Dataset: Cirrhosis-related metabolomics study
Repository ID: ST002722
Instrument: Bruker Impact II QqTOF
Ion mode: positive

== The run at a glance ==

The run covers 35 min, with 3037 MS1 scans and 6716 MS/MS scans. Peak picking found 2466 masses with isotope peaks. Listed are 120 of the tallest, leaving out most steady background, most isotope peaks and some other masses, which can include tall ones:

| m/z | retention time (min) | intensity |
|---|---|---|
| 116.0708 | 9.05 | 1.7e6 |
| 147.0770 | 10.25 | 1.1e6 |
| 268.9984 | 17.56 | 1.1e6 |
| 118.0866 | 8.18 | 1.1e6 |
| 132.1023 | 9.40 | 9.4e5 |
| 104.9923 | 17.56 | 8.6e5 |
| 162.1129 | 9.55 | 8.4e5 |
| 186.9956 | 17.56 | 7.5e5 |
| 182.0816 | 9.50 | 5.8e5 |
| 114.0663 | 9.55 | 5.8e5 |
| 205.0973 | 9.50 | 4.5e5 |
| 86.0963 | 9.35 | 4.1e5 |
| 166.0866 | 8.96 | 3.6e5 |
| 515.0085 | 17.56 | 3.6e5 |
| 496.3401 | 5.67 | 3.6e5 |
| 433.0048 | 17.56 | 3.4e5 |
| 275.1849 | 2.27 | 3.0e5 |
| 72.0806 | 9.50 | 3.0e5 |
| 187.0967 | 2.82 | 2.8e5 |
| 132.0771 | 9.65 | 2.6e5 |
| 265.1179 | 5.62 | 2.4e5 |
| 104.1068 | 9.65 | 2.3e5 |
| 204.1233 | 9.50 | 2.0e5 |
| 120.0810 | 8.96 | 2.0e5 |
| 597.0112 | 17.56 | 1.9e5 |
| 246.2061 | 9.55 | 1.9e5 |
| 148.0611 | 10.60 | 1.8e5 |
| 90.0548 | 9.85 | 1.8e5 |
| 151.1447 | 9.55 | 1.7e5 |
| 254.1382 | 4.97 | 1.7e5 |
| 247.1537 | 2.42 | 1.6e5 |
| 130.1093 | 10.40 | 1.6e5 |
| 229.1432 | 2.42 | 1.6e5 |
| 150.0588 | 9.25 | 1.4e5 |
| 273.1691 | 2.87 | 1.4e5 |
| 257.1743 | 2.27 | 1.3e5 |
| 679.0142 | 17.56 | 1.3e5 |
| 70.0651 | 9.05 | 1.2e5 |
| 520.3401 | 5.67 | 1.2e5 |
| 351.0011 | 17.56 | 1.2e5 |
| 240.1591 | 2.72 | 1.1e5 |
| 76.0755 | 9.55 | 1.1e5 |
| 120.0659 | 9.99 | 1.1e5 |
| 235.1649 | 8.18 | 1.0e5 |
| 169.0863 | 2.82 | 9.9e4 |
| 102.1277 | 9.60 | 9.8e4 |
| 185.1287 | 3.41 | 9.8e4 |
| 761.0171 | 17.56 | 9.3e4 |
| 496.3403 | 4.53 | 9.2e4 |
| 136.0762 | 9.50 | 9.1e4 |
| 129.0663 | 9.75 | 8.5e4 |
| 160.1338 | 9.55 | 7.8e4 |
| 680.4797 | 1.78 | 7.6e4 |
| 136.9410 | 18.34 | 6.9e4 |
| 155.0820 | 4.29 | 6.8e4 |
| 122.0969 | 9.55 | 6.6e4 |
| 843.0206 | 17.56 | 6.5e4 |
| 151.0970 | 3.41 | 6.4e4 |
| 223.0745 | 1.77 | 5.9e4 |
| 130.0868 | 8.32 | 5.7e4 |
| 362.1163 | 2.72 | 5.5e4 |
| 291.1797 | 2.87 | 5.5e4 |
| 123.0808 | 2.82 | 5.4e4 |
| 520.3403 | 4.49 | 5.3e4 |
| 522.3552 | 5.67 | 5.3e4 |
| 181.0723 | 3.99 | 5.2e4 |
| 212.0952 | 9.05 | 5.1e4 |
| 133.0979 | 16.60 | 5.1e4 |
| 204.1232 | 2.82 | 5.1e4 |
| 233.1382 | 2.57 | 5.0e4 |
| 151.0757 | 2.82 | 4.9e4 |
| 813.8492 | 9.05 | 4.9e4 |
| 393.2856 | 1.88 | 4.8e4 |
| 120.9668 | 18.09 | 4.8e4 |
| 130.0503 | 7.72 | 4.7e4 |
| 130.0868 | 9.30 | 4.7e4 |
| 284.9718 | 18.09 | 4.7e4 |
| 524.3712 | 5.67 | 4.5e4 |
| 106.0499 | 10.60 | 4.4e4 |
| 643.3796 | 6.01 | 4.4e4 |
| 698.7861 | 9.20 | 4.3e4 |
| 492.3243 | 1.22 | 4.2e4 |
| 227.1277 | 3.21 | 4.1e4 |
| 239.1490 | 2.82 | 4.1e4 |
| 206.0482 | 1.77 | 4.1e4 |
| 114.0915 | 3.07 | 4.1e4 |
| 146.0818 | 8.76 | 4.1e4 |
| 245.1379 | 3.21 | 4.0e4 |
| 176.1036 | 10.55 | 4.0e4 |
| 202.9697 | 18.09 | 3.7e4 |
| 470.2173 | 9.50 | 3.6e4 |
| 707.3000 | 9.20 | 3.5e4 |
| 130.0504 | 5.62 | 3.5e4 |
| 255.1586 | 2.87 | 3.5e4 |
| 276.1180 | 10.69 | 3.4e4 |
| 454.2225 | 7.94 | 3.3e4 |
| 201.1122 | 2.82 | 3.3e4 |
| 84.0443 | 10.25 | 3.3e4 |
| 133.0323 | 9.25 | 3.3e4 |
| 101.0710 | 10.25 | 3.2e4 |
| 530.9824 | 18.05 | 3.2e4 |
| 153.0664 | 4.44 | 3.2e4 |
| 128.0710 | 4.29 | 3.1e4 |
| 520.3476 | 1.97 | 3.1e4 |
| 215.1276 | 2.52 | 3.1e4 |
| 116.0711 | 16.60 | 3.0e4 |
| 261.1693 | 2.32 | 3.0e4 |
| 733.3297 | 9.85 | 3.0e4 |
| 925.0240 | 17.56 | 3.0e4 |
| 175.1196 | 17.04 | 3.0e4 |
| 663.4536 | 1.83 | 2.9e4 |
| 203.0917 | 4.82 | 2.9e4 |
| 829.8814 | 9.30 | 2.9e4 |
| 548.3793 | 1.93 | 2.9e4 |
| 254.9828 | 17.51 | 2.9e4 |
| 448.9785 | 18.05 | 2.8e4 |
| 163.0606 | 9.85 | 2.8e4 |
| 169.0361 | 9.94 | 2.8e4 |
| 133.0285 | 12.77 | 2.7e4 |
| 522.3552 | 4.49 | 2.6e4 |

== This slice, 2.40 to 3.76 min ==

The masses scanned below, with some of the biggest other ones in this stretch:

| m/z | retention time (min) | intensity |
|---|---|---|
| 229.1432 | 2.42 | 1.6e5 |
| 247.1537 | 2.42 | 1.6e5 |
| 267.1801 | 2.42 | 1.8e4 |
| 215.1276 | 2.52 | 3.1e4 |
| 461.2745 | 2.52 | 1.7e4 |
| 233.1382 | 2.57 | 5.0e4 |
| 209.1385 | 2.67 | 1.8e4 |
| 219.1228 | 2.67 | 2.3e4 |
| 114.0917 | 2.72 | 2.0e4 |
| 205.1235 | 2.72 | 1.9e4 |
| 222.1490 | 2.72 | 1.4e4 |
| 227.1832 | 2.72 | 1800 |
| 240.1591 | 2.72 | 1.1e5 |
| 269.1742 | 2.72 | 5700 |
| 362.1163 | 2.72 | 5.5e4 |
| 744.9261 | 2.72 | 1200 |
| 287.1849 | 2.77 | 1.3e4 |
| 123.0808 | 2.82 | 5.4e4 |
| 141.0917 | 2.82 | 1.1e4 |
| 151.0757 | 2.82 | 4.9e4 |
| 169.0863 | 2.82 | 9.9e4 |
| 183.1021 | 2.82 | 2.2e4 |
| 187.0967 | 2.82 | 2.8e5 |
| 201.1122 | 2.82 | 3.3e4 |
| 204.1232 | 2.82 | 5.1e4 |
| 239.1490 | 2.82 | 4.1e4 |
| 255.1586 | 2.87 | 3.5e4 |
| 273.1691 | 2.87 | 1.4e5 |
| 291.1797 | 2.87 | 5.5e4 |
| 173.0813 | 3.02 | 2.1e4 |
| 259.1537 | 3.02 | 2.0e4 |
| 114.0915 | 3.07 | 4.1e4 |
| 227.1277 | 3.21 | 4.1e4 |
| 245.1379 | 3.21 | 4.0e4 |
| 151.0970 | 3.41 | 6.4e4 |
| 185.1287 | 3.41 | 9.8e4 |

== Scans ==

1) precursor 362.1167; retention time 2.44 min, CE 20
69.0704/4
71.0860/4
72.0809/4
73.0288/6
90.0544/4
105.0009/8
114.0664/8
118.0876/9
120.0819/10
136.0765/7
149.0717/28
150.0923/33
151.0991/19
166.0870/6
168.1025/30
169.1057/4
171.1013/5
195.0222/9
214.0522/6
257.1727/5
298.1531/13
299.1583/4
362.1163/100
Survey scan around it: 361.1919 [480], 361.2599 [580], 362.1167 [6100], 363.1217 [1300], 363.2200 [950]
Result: Omeprazole sulfone, COc1ccc2nc(S(=O)(=O)Cc3ncc(C)c(OC)c3C)[nH]c2c1; C17H19N3O4S, [M+H]+. No standard was run. Estimated probability 0.92. Likely class: Benzimidazoles.
Peak formulas, by exact mass:
- 69.0704 C5H9+
- 71.0860 C5H11+
- 72.0809 C4H10N+
- 73.0288 C3H5O2+
- 90.0544 C3H8NO2+
- 105.0009 C3H5O2S+
- 114.0664 C4H8N3O+
- 118.0876 C5H12NO2+
- 120.0819 C8H10N+
- 136.0765 C8H10NO+ (*c1ncc(C)c(OC)c1C)
- 149.0717 C8H9N2O+ (*c1nc2ccc(OC)cc2[nH]1)
- 150.0923 C9H12NO+ (*Cc1ncc(C)c(OC)c1C)
- 166.0870 C9H12NO2+
- 168.1025 C9H14NO2+
- 171.1013 C9H15O3+
- 298.1531 C17H20N3O2+ (loss of O2S)
- 362.1163 precursor
Chance of each structure for C17H19N3O4S [M+H]+:
- Omeprazole sulfone, COc1ccc2nc(S(=O)(=O)Cc3ncc(C)c(OC)c3C)[nH]c2c1, p=0.92
- not listed, p=0.08

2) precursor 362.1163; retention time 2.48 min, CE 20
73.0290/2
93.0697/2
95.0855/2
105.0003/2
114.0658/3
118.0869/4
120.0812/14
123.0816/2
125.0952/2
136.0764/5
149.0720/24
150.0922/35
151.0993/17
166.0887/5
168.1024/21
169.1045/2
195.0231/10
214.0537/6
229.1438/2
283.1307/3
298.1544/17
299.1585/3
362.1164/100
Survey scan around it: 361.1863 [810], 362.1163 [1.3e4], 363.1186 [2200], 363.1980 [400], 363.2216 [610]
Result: Formula C17H19N3O4S, ion [M+H]+. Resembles Omeprazole sulfone (COc1ccc2[nH]c(S(=O)(=O)Cc3ncc(C)c(OC)c3C)nc2c1) but not peak for peak; possibly an isomer.
Peak formulas, by exact mass:
- 93.0697 C7H9+
- 120.0812 C8H10N+
- 136.0764 C8H10NO+
- 149.0720 C8H9N2O+
- 150.0922 C9H12NO+
- 168.1024 C9H14NO2+
- 214.0537 C9H12NO3S+
- 298.1544 C17H20N3O2+ (loss of O2S)
- 362.1164 precursor

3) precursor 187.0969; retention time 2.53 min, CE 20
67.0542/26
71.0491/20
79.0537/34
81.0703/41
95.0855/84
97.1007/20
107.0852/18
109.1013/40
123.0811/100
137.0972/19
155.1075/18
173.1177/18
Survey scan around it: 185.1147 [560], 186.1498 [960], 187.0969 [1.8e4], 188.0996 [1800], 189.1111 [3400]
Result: Ion C9H15O4+, likely [M+H]+ of C9H14O4; structure open. Estimated probability 0.92.
Peak formulas, by exact mass:
- 67.0542 C5H7+
- 71.0491 C4H7O+
- 79.0537 C6H7+
- 81.0703 C6H9+
- 95.0855 C7H11+ (loss of C2H4O4)
- 97.1007 C7H13+ (loss of C2H2O4)
- 107.0852 C8H11+ (loss of CH4O4)
- 109.1013 C8H13+ (loss of CH2O4)
- 123.0811 C8H11O+ (loss of CH2O2 + H2O)

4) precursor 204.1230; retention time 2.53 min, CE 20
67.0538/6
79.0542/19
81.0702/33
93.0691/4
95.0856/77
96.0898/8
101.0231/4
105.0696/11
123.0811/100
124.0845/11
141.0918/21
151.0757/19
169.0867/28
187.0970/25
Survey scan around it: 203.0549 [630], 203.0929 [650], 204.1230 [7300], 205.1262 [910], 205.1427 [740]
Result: Comes out with scan 3, and together they fit one molecule, C9H14O4, as [M+H]+ there and [M+NH4]+ here. So this ion is probably C9H18NO4+.
Peak formulas, by exact mass:
- 67.0538 C5H7+
- 79.0542 C6H7+
- 81.0702 C6H9+
- 95.0856 C7H11+
- 105.0696 C8H9+
- 123.0811 C8H11O+
- 141.0918 C8H13O2+ (loss of CH5NO2)
- 151.0757 C9H11O2+ (loss of 2 H2O + NH3)
- 169.0867 C9H13O3+ (loss of H2O + NH3)
- 187.0970 C9H15O4+ (loss of NH3)

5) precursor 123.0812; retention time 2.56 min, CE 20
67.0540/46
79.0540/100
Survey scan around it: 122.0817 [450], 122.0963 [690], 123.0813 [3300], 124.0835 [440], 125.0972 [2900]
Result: Appears at about the same time as scan 3, whose fragments include this mass, so it may be a piece formed before the scan. From this scan alone: Ion formula C8H11O+; adduct and structure open. Estimated probability 0.99.
Peak formulas, by exact mass:
- 67.0540 C5H7+ (loss of C3H4O)
- 79.0540 C6H7+ (loss of C2H4O)

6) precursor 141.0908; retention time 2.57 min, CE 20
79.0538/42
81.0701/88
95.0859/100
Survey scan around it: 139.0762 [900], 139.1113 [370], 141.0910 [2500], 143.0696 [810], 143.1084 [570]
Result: Ion C8H13O2+, likely [M+H]+ of C8H12O2; structure open. Estimated probability 0.85.
Peak formulas, by exact mass:
- 79.0538 C6H7+ (loss of C2H6O2)
- 81.0701 C6H9+ (loss of C2H4O2)
- 95.0859 C7H11+ (loss of CH2O2)
Chance of each structure:
- (1-hydroxycyclohexyl)acetic acid, O=C(O)CC1(O)CCCCC1 as [M+H-H2O]+, p=0.11
- 6-propyl-3,4-dihydropyran-2-one, CCCC1=CCCC(=O)O1 as [M+H]+, p=0.07
- 2-spiro[2.3]hexan-6-ylacetic acid, O=C(O)CC1CCC12CC2 as [M+H]+, p=0.05
- not listed, p=0.77

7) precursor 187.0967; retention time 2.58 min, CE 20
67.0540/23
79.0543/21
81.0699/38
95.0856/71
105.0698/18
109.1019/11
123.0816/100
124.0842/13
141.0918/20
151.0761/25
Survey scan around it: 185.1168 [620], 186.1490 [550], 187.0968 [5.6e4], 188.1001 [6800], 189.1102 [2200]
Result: Ion formula C9H15O4+; adduct and structure open. Estimated probability 1.00.
Peak formulas, by exact mass:
- 67.0540 C5H7+
- 79.0543 C6H7+
- 81.0699 C6H9+
- 95.0856 C7H11+ (loss of C2H4O4)
- 105.0698 C8H9+
- 109.1019 C8H13+ (loss of CH2O4)
- 123.0816 C8H11O+ (loss of CH2O2 + H2O)
- 141.0918 C8H13O2+ (loss of CH2O2)
- 151.0761 C9H11O2+ (loss of 2 H2O)

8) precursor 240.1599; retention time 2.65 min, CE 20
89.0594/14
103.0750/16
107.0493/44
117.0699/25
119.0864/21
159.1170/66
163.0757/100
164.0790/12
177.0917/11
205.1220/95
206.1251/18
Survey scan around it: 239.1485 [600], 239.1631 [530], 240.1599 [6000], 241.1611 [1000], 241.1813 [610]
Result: Formula C13H18O3, ion [M+NH4]+. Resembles 2-Hydroxyibuprofen (CC(C(=O)O)c1ccc(CC(C)(C)O)cc1) but not peak for peak; possibly an isomer.
Peak formulas, by exact mass:
- 107.0493 C7H7O+
- 117.0699 C9H9+
- 119.0864 C9H11+
- 159.1170 C12H15+
- 163.0757 C10H11O2+
- 205.1220 C13H17O2+ (loss of H2O + NH3)

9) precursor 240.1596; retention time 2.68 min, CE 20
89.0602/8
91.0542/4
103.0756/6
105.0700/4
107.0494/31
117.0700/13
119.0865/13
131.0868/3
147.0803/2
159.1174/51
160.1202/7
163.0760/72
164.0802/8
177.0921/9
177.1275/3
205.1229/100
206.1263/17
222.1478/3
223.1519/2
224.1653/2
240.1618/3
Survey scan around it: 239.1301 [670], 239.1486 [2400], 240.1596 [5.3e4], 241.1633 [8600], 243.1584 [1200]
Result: Tentative: 2-Hydroxyibuprofen (C13H18O3, [M+NH4]+), CC(C(=O)O)c1ccc(CC(C)(C)O)cc1, or a close isomer.
Peak formulas, by exact mass:
- 91.0542 C7H7+
- 107.0494 C7H7O+
- 117.0700 C9H9+
- 119.0865 C9H11+
- 131.0868 C10H11+
- 159.1174 C12H15+
- 163.0760 C10H11O2+
- 205.1229 C13H17O2+ (loss of H2O + NH3)
- 240.1618 precursor

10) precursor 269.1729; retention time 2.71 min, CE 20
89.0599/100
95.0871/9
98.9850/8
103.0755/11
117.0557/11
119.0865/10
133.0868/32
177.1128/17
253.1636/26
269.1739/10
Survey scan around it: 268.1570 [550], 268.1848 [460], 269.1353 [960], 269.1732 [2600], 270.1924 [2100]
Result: Ion formula probably C15H25O4+. Another ion of the same compound would help confirm this. Estimated probability 0.70.
Peak formulas, by exact mass:
- 95.0871 C7H11+
- 103.0755 C5H11O2+
- 117.0557 C5H9O3+
- 119.0865 C9H11+
- 269.1739 precursor

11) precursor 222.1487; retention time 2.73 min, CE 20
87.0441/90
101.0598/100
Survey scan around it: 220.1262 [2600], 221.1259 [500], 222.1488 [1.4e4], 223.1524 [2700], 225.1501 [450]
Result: Ion formula C13H20NO2+; adduct and structure open. Another ion of the same compound would help confirm this. Estimated probability 0.93.
Peak formulas, by exact mass:
- 87.0441 C4H7O2+
- 101.0598 C5H9O2+

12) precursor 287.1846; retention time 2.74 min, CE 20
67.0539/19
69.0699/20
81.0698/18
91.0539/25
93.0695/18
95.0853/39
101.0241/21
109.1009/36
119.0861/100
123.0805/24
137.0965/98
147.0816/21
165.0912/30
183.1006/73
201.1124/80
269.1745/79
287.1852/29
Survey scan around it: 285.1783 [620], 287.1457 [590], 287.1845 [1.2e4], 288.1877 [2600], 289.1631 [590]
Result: Ion formula C15H27O5+; adduct and structure open. A better scan would help confirm this. Estimated probability 0.97.
Peak formulas, by exact mass:
- 67.0539 C5H7+
- 69.0699 C5H9+
- 81.0698 C6H9+
- 91.0539 C7H7+
- 93.0695 C7H9+
- 95.0853 C7H11+
- 101.0241 C4H5O3+
- 109.1009 C8H13+
- 119.0861 C9H11+
- 123.0805 C8H11O+
- 137.0965 C9H13O+
- 147.0816 C10H11O+
- 183.1006 C10H15O3+
- 201.1124 C10H17O4+ (loss of C5H10O)
- 269.1745 C15H25O4+ (loss of H2O)
- 287.1852 precursor

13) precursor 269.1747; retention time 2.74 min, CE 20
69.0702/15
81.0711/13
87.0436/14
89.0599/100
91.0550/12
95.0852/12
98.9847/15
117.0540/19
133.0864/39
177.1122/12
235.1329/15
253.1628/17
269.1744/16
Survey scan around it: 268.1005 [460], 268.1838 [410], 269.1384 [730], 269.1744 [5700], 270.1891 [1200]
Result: Elutes with scan 12, whose fragments include this mass, so it may be a piece broken off in the ion source. Without that clue: Ion formula C15H25O4+; adduct and structure open. Another ion of the same compound would help confirm this. Estimated probability 0.94.
Peak formulas, by exact mass:
- 69.0702 C5H9+
- 81.0711 C6H9+
- 87.0436 C4H7O2+
- 91.0550 C7H7+
- 95.0852 C7H11+
- 117.0540 C5H9O3+
- 235.1329 C14H19O3+
- 269.1744 precursor

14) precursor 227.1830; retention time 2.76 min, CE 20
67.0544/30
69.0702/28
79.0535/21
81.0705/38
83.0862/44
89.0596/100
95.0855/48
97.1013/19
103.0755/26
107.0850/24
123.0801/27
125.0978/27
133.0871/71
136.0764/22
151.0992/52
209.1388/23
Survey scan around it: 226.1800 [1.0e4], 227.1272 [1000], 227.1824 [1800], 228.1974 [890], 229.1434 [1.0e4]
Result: Small ions: 97.1013 C7H13+, 83.0862 C6H11+, 69.0702 C5H9+.

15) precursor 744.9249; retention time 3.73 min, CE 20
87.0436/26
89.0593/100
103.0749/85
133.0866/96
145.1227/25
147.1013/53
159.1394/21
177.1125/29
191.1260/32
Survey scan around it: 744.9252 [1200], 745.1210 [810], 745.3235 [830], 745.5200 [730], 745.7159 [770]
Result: Small ions: 89.0593 C4H9O2+, 87.0436 C4H7O2+. Commonly read as 89.0593 (polyethylene glycol unit), though other structures fit. The spectrum may be mixed.

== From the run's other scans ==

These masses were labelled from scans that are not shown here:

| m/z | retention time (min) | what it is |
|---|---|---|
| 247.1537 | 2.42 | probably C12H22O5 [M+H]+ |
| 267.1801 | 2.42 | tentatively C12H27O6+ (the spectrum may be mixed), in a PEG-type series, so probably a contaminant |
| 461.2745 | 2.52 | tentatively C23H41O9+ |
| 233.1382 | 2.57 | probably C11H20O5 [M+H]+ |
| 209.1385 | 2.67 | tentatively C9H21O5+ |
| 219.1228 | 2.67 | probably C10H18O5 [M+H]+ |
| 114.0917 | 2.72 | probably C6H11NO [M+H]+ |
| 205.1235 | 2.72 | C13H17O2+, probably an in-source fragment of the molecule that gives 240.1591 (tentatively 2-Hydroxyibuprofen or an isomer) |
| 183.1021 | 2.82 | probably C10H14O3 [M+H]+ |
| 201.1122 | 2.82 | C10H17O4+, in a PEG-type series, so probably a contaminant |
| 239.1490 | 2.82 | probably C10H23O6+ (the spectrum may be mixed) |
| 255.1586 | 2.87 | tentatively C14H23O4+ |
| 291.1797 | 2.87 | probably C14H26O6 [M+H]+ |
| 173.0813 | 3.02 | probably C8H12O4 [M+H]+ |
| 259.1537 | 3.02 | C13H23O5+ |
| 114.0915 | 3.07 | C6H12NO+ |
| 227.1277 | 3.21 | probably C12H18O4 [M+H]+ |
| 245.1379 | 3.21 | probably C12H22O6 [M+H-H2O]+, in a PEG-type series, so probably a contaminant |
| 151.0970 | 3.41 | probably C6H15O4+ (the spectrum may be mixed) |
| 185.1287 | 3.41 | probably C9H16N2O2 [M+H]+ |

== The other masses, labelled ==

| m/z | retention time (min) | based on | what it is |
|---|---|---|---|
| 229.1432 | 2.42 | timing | probably [M+H-H2O]+ of the molecule that gives 247.1537 (C12H22O5) |
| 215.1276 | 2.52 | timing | probably [M+H-H2O]+ of the molecule that gives 233.1382 (C11H20O5) |
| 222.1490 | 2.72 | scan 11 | probably C13H20NO2+ |
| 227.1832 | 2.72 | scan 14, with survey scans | probably an isotope peak of 226.1800 |
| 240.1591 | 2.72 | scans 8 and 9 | tentatively 2-Hydroxyibuprofen or an isomer, C13H18O3 [M+NH4]+ |
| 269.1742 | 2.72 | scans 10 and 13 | tentatively C15H25O4+ |
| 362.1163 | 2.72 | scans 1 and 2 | Omeprazole sulfone, C17H19N3O4S [M+H]+ |
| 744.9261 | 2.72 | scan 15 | unassigned |
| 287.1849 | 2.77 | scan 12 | probably C15H27O5+ |
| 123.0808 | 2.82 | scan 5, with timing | probably [M+H-H2O]+ of the molecule that gives 141.0917 (C8H12O2), in a PEG-type series, so probably a contaminant |
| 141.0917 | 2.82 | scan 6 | probably C8H12O2 [M+H]+, in a PEG-type series, so probably a contaminant |
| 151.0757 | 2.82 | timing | probably [M+H-2H2O]+ of the molecule that gives 204.1232 (C9H14O4) |
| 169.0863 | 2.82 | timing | probably [M+H-H2O]+ of the molecule that gives 204.1232 (C9H14O4) |
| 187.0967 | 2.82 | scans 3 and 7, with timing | probably [M+H]+ of the molecule that gives 204.1232 (C9H14O4) |
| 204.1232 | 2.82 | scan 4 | C9H18NO4+, which with 187.0967, 169.0863 and 151.0757 fits [M+NH4]+ of C9H14O4 |
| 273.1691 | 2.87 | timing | probably [M+H-H2O]+ of the molecule that gives 291.1797 (C14H26O6) |

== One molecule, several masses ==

- At 2.42 min, 2 masses probably come from one molecule, C12H22O5: 247.1537 [M+H]+ and 229.1432 [M+H-H2O]+.
- At 2.57 min, 2 masses probably come from one molecule, C11H20O5: 233.1382 [M+H]+ and 215.1276 [M+H-H2O]+.
- At 2.72 min, 2 masses probably come from one molecule, tentatively 2-Hydroxyibuprofen or an isomer (C13H18O3): 240.1591 [M+NH4]+ and 205.1235 fragment.
- At 2.82 min, 2 masses probably come from one molecule, C8H12O2, in a PEG-type series, so probably a contaminant: 141.0917 [M+H]+ and 123.0808 [M+H-H2O]+.
- At 2.82 min, 4 masses probably come from one molecule, C9H14O4: 204.1232 [M+NH4]+, 187.0967 [M+H]+, 169.0863 [M+H-H2O]+ and 151.0757 [M+H-2H2O]+.
- At 2.87 min, 2 masses probably come from one molecule, C14H26O6: 291.1797 [M+H]+ and 273.1691 [M+H-H2O]+.